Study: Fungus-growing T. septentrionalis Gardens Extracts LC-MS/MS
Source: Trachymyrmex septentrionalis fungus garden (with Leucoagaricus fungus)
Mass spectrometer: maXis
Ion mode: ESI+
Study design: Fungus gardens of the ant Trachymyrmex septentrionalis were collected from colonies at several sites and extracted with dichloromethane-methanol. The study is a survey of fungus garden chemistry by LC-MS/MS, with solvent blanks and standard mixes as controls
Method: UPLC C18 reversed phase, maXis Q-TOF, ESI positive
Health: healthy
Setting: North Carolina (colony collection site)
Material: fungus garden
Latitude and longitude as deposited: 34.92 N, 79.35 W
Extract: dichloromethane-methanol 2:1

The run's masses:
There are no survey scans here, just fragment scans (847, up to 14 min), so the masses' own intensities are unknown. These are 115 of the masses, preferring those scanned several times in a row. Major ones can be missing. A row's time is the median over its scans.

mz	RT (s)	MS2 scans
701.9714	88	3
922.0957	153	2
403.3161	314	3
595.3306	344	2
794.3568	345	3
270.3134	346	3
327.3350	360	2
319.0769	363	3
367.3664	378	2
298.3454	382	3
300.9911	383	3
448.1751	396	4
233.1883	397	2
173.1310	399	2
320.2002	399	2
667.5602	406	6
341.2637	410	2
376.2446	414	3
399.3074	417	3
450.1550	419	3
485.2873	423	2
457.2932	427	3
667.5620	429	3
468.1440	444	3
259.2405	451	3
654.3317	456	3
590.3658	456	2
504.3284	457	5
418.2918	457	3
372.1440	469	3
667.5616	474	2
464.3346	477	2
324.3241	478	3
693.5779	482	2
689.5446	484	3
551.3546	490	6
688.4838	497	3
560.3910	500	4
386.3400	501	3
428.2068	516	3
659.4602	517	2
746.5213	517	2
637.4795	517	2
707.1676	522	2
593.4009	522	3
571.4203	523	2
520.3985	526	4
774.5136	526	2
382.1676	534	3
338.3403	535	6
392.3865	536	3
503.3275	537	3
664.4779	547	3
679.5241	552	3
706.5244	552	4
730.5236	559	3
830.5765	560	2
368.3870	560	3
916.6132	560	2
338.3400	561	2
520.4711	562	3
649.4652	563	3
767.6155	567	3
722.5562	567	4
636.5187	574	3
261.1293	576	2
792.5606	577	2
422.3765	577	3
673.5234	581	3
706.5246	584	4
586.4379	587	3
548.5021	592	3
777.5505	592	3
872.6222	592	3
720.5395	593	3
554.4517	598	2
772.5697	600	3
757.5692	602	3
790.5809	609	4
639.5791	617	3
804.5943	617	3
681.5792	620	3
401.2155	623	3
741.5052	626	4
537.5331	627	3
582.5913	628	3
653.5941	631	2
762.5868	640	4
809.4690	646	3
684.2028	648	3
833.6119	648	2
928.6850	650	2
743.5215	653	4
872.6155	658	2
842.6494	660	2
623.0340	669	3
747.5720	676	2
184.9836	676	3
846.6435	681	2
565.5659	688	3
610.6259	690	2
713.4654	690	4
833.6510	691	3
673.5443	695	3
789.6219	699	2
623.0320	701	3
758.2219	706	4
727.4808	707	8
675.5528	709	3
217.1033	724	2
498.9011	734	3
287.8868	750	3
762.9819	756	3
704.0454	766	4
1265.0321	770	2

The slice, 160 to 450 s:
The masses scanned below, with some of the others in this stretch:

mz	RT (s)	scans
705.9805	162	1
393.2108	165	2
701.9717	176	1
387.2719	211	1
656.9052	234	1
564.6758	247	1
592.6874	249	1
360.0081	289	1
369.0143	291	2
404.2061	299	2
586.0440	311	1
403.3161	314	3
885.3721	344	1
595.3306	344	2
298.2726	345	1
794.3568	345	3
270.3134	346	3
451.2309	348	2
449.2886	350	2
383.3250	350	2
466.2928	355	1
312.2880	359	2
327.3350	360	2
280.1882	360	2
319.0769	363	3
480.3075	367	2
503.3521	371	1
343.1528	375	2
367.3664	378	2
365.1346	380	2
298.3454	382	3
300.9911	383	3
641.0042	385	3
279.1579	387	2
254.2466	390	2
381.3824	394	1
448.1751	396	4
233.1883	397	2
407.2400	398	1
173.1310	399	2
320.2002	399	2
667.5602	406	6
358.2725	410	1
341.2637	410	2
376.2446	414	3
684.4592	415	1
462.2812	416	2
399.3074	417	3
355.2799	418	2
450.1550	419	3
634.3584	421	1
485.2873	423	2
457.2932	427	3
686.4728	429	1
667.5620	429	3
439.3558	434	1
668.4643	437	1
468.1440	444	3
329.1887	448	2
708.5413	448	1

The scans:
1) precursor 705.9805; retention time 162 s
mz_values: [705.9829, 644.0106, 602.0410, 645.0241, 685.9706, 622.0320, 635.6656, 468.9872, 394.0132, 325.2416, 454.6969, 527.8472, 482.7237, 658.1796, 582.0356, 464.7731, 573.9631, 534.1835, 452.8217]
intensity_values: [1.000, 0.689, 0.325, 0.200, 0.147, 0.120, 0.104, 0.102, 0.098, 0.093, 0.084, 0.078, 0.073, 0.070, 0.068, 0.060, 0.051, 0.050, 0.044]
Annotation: Formula C19H22FNO20S2 ([M+K]+), rings plus double bonds: 9. No structure assigned.
Peaks:
  527.8472 = C7H4FKNO19S2+
  602.0410 = C17H22FKNO19+
  644.0106 = C19H22FKO19S+•
  685.9706 = C19H21KNO20S2+ loss of HF
  705.9829 = C19H22FKNO20S2+ (precursor)

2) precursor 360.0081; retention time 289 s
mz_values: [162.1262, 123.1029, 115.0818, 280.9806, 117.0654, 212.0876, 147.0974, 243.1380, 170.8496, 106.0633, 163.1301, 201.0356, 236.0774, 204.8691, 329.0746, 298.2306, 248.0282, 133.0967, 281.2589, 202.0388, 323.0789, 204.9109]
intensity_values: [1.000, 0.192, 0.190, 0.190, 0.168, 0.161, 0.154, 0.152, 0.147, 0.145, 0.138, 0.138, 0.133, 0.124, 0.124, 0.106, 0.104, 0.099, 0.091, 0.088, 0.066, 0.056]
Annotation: By mass alone: 133.0967 C5H13N2O2+, 117.0654 C4H9N2O2+. No confident formula. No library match.

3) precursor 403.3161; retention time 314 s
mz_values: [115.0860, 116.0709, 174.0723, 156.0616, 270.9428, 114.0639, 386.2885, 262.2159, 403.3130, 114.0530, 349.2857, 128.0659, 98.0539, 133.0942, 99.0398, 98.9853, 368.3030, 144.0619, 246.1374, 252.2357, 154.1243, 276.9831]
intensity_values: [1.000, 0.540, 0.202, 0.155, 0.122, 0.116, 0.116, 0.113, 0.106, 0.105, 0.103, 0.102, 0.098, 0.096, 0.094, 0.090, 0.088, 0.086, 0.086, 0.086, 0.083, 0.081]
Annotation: Ion formula probably C21H43N2O5+. Estimated probability 0.61.
Peaks:
  115.0860 = C5H11N2O+
  116.0709 = C5H10NO2+
  349.2857 = C21H37N2O2+ loss of 3 H2O
  386.2885 = C21H40NO5+ loss of NH3
  403.3130 = C21H43N2O5+ (precursor)

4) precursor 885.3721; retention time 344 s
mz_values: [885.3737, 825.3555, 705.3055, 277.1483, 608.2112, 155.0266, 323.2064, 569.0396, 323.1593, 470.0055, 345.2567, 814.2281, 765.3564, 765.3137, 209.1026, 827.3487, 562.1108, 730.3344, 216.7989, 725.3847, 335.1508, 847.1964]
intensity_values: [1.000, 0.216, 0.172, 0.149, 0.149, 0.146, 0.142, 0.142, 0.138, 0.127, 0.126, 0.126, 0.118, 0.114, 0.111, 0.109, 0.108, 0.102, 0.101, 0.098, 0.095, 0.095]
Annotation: Neutral losses: C2H4O2 to 825.3555, C6H12O6 to 705.3055. No confident formula. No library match.

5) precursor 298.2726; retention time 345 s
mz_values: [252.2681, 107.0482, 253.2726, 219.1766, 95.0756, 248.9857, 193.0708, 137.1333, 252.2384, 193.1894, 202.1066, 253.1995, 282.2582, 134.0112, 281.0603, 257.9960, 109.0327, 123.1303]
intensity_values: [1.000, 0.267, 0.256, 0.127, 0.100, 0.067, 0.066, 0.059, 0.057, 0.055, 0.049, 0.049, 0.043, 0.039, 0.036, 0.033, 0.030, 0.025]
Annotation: Ion formula C18H36NO2+; adduct and structure open. Estimated probability 0.94.
Peaks:
  107.0482 = C7H7O+
  137.1333 = C10H17+
  252.2681 = C17H34N+ loss of CH2O2

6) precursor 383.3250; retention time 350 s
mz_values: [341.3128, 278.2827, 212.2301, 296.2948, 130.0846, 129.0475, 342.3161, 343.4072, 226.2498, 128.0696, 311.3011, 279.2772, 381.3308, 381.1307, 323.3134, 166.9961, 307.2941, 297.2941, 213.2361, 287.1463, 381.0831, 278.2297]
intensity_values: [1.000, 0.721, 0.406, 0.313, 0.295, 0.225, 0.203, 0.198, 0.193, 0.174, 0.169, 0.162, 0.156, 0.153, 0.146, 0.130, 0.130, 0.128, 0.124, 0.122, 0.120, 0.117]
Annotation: Ion formula probably C22H43N2O3+. Much of the strong signal is not assigned to this ion.

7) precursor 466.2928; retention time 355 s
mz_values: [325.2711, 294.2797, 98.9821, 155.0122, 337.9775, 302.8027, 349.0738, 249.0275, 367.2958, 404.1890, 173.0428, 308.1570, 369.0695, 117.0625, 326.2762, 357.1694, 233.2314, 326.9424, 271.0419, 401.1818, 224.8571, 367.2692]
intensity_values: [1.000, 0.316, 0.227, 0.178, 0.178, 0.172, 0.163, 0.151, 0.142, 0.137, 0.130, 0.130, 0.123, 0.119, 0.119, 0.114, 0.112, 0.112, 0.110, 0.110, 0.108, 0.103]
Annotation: Level 3: LPE 17:1 | C22H44NO7P | [M+H]+.
Peaks:
  294.2797 = C19H36NO+
  367.2958 = C19H44O4P+ loss of C3HNO3

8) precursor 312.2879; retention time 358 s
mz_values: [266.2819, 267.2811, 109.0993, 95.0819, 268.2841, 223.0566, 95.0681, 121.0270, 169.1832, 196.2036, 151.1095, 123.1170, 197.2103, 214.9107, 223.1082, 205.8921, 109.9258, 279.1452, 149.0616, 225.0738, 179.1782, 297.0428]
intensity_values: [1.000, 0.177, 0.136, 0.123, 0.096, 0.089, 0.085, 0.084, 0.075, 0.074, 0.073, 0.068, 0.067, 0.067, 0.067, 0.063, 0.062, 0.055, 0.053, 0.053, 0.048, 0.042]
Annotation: Ion formula probably C19H38NO2+.

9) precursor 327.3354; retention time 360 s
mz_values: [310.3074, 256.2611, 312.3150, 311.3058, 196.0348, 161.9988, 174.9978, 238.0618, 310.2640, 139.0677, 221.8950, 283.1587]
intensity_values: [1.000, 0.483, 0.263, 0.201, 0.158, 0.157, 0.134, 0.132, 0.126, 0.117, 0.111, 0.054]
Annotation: Ion formula probably C20H43N2O+. This scan alone may not settle the call.

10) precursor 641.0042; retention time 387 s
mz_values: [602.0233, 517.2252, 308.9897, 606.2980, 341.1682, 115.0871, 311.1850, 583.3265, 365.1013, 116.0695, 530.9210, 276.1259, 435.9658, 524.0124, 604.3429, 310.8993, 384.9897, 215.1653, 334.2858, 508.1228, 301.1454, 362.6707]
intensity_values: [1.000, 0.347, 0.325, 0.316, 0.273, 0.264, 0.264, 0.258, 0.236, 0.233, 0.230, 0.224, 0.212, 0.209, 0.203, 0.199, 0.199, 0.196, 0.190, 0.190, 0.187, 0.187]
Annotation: By mass alone: 116.0695 C5H10NO2+, 115.0871 C5H11N2O+. No confident formula. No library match.

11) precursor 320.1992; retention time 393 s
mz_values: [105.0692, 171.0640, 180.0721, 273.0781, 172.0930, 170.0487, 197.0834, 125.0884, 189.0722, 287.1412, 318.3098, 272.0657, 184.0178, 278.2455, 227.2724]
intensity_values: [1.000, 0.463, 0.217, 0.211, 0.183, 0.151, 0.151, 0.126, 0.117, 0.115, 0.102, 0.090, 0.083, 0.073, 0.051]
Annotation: Formula candidates: C15H31NO4P+, score 0.08. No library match.

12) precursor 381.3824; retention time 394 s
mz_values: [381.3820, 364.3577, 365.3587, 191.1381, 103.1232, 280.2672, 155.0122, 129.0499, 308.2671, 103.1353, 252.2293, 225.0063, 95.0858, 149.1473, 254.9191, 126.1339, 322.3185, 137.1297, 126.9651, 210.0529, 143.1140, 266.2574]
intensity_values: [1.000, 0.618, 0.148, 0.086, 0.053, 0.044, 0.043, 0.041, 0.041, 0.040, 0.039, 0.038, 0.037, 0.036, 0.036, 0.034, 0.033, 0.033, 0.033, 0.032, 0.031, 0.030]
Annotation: Ion C24H49N2O+, likely [M+H]+ of C24H48N2O; structure open. Estimated probability 0.97. Likely class: Fatty Acyls.
Peaks:
  95.0858 = C7H11+
  103.1232 = C5H15N2+
  364.3577 = C24H46NO+ loss of NH3
  381.3820 = C24H49N2O+ (precursor)

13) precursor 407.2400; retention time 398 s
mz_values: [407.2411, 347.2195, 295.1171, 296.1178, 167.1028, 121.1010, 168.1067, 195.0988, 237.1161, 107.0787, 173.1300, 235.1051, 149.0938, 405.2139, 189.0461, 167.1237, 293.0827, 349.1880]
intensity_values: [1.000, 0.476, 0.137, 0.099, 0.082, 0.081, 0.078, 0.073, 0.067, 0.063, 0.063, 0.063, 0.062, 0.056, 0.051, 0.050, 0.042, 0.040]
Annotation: Ion formula probably C21H36NaO6+. Estimated probability 0.73.
Peaks:
  121.1010 = C9H13+
  149.0938 = C8H14NaO+
  195.0988 = C9H16NaO3+
  295.1171 = C13H20NaO6+
  347.2195 = C19H32NaO4+ loss of C2H4O2
  407.2411 = C21H36NaO6+ (precursor)

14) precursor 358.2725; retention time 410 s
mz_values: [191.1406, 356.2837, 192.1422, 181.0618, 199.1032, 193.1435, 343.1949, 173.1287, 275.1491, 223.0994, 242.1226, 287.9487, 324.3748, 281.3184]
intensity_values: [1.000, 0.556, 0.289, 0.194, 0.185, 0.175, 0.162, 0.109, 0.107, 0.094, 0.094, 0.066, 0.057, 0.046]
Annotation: Ion formula probably C23H36NO2+. This scan alone may not settle the call. Much of the strong signal is not assigned to this ion.

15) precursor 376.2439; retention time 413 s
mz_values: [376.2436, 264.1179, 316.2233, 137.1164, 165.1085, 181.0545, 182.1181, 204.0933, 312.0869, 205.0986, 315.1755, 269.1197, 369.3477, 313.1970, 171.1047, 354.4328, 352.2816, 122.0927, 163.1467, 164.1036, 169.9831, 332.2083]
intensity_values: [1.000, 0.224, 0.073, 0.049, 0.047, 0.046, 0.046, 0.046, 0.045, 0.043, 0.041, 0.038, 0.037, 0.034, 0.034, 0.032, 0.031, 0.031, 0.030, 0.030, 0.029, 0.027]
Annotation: Ion formula probably C20H35NNaO4+. This scan alone may not settle the call.

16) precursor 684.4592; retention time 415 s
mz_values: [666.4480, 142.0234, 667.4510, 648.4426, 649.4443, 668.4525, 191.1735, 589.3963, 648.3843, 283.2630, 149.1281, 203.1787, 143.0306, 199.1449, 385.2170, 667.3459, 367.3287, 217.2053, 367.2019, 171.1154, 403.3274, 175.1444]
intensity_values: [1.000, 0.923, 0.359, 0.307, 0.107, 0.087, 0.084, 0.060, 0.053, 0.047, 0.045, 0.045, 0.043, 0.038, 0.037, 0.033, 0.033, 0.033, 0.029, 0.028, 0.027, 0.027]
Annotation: Ion formula probably C34H62N5O9+. This scan alone may not settle the call. Estimated probability 0.53.
Structure candidates for C34H61N5O9 [M+H]+, most likely first:
  Stephensiolide K, CCCCCCCCCCCC(=O)NC1C(=O)NC(CO)C(=O)NC(CO)C(=O)NC(C(C)CC)C(=O)NC(C(C)CC)C(=O)OC1C: 17%
  not listed: 83%
Peaks:
  149.1281 = C6H17N2O2+
  203.1787 = C15H23+
  283.2630 = C18H35O2+
  589.3963 = C32H53N4O6+
  666.4480 = C34H60N5O8+ loss of H2O

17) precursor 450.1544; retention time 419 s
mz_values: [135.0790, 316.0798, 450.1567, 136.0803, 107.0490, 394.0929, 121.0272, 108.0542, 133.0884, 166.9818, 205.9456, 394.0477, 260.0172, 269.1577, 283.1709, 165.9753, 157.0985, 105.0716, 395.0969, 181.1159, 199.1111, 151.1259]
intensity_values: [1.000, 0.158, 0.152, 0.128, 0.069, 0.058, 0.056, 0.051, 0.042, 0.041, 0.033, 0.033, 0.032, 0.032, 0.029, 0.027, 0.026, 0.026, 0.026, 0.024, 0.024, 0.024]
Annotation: Ion formula probably C26H28NO2S2+.

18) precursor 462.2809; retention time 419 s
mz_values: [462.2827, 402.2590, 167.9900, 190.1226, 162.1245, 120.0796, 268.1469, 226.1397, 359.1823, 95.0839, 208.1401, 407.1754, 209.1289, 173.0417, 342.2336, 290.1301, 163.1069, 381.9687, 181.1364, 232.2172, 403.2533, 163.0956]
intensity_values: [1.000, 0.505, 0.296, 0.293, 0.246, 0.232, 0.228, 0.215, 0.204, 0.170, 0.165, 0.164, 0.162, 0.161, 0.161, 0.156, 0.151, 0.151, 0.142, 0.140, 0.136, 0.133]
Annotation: Neutral losses: C2H4O2 to 402.2590. By mass alone: 163.1069 C6H15N2O3+. No confident formula. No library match.

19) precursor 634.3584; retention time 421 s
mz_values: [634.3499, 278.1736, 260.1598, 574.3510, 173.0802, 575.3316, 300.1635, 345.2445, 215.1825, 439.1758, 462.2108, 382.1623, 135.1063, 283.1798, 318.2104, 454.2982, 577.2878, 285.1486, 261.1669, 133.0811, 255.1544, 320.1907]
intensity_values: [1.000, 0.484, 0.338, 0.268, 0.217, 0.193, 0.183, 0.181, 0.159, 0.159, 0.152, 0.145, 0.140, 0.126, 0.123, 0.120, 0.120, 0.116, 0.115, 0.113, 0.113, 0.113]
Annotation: Neutral losses: C6H12O6 to 454.2982. No confident formula. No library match.

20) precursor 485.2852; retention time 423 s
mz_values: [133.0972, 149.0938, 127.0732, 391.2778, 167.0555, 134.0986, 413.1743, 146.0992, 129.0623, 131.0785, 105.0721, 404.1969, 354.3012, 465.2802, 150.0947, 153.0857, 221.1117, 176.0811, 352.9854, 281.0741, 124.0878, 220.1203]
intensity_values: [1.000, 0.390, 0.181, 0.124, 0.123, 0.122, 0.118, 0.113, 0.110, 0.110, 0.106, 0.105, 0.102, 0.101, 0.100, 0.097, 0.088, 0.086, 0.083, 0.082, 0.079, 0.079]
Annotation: Ion formula probably C29H41O6+. This scan alone may not settle the call. Much of the strong signal is not assigned to this ion.

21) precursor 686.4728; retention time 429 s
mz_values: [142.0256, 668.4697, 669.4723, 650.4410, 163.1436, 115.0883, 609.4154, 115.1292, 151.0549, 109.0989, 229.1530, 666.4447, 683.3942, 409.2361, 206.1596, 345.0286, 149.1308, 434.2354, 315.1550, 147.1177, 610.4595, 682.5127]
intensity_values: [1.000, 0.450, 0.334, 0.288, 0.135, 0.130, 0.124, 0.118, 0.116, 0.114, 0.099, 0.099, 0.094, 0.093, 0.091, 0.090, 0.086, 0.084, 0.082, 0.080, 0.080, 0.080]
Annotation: By mass alone: 163.1436 C7H19N2O2+, 147.1177 C11H15+. No confident formula. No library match.

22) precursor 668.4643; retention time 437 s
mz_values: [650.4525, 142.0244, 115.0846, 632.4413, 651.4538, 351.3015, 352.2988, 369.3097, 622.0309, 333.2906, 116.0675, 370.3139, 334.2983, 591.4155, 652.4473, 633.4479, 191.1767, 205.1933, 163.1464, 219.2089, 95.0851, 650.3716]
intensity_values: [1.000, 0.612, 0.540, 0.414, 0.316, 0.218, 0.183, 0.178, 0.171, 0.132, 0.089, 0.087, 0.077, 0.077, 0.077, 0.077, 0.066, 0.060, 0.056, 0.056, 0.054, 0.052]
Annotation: Neutral losses: H2O to 650.4525, 2 H2O to 632.4413. No confident formula. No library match.

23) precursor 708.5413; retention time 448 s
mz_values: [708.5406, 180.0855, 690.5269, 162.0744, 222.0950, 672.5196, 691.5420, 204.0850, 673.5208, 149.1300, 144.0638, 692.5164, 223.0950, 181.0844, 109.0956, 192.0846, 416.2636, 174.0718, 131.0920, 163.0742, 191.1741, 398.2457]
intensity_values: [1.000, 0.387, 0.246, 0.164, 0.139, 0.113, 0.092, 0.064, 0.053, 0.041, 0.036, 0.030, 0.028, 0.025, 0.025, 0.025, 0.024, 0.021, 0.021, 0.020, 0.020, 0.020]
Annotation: [M+H]+ of C41H73NO8; a weak lead is Bacteriohopanetetrol carbapseudopentose ether, CC(CCC(O)C(O)C(O)COC1C(N)C(O)C(O)C1(O)CO)C1CCC2(C)C1CCC1(C)C2CCC2C3(C)CCCC(C)(C)C3CCC21C or something close to it. Estimated probability 0.68. Likely class: Prenol lipids. This scan alone may not settle the call.
Structure candidates for C41H73NO8 [M+H]+, most likely first:
  Bacteriohopanetetrol carbapseudopentose ether, CC(CCC(O)C(O)C(O)COC1C(N)C(O)C(O)C1(O)CO)C1CCC2(C)C1CCC1(C)C2CCC2C3(C)CCCC(C)(C)C3CCC21C: 35%
  Bacteriohopanetetrol glucosamine, CC(CCC(O)C(O)C(O)COC1OC(CO)C(O)C(O)C1N)C1CCC2(C)C1CCC1(C)C2CCC2C3(C)CCCC(C)(C)C3CCC21C: 8%
  CC(CCC(O)C(O)C(O)COC1OC(CN)C(O)C(O)C1O)C1CCC2(C)C1CCC1(C)C2CCC2C3(C)CCCC(C)(C)C3CCC21C: 3%
  not listed: 54%
Peaks:
  180.0855 = C6H14NO5+
  223.0950 = C12H15O4+
  416.2636 = C21H38NO7+
  672.5196 = C41H70NO6+ loss of 2 H2O
  690.5269 = C41H72NO7+ loss of H2O
  691.5420 = C41H73NO7+•
  708.5406 = C41H74NO8+ (precursor)

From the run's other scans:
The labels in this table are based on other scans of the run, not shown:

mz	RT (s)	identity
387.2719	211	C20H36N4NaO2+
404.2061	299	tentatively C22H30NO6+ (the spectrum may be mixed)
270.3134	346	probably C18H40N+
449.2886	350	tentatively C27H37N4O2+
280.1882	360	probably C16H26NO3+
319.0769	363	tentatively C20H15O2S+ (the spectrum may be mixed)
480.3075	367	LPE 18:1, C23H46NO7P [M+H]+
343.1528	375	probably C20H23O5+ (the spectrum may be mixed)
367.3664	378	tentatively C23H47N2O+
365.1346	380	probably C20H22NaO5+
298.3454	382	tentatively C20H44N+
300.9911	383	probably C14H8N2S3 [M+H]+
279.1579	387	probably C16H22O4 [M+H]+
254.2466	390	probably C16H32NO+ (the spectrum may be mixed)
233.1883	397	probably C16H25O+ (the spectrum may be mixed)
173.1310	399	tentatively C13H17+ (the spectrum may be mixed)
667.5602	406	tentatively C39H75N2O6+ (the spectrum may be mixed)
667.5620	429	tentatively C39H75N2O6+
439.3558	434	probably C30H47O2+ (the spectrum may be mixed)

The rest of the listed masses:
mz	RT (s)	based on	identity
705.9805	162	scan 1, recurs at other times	probably C19H22FNO20S2 [M+K]+ (perhaps background, or a peak's tail)
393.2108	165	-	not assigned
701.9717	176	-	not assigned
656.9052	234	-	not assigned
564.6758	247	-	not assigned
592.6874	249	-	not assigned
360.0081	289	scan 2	not assigned
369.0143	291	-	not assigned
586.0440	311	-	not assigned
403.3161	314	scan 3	tentatively C21H43N2O5+
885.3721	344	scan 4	not assigned
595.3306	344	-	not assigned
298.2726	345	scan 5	C18H36NO2+
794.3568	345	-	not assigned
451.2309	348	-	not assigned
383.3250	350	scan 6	tentatively C22H43N2O3+ (the spectrum may be mixed)
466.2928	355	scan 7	LPE 17:1, C22H44NO7P [M+H]+
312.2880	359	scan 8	tentatively C19H38NO2+
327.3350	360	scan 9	tentatively C20H43N2O+
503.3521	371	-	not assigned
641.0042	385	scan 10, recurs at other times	not assigned (perhaps background, or a peak's tail)
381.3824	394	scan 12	probably C24H48N2O [M+H]+
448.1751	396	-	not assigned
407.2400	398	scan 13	tentatively C21H36NaO6+
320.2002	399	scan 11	not assigned
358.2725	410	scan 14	tentatively C23H36NO2+ (the spectrum may be mixed)
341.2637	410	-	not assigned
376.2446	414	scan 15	tentatively C20H35NNaO4+
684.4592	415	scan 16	tentatively C34H62N5O9+
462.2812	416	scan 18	not assigned
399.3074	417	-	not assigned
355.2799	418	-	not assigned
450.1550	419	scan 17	tentatively C26H28NO2S2+
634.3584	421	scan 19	not assigned
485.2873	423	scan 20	tentatively C29H41O6+ (the spectrum may be mixed)
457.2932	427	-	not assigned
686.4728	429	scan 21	not assigned
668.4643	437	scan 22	not assigned
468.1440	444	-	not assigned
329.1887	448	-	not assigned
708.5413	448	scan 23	tentatively Bacteriohopanetetrol carbapseudopentose ether or an isomer, C41H73NO8 [M+H]+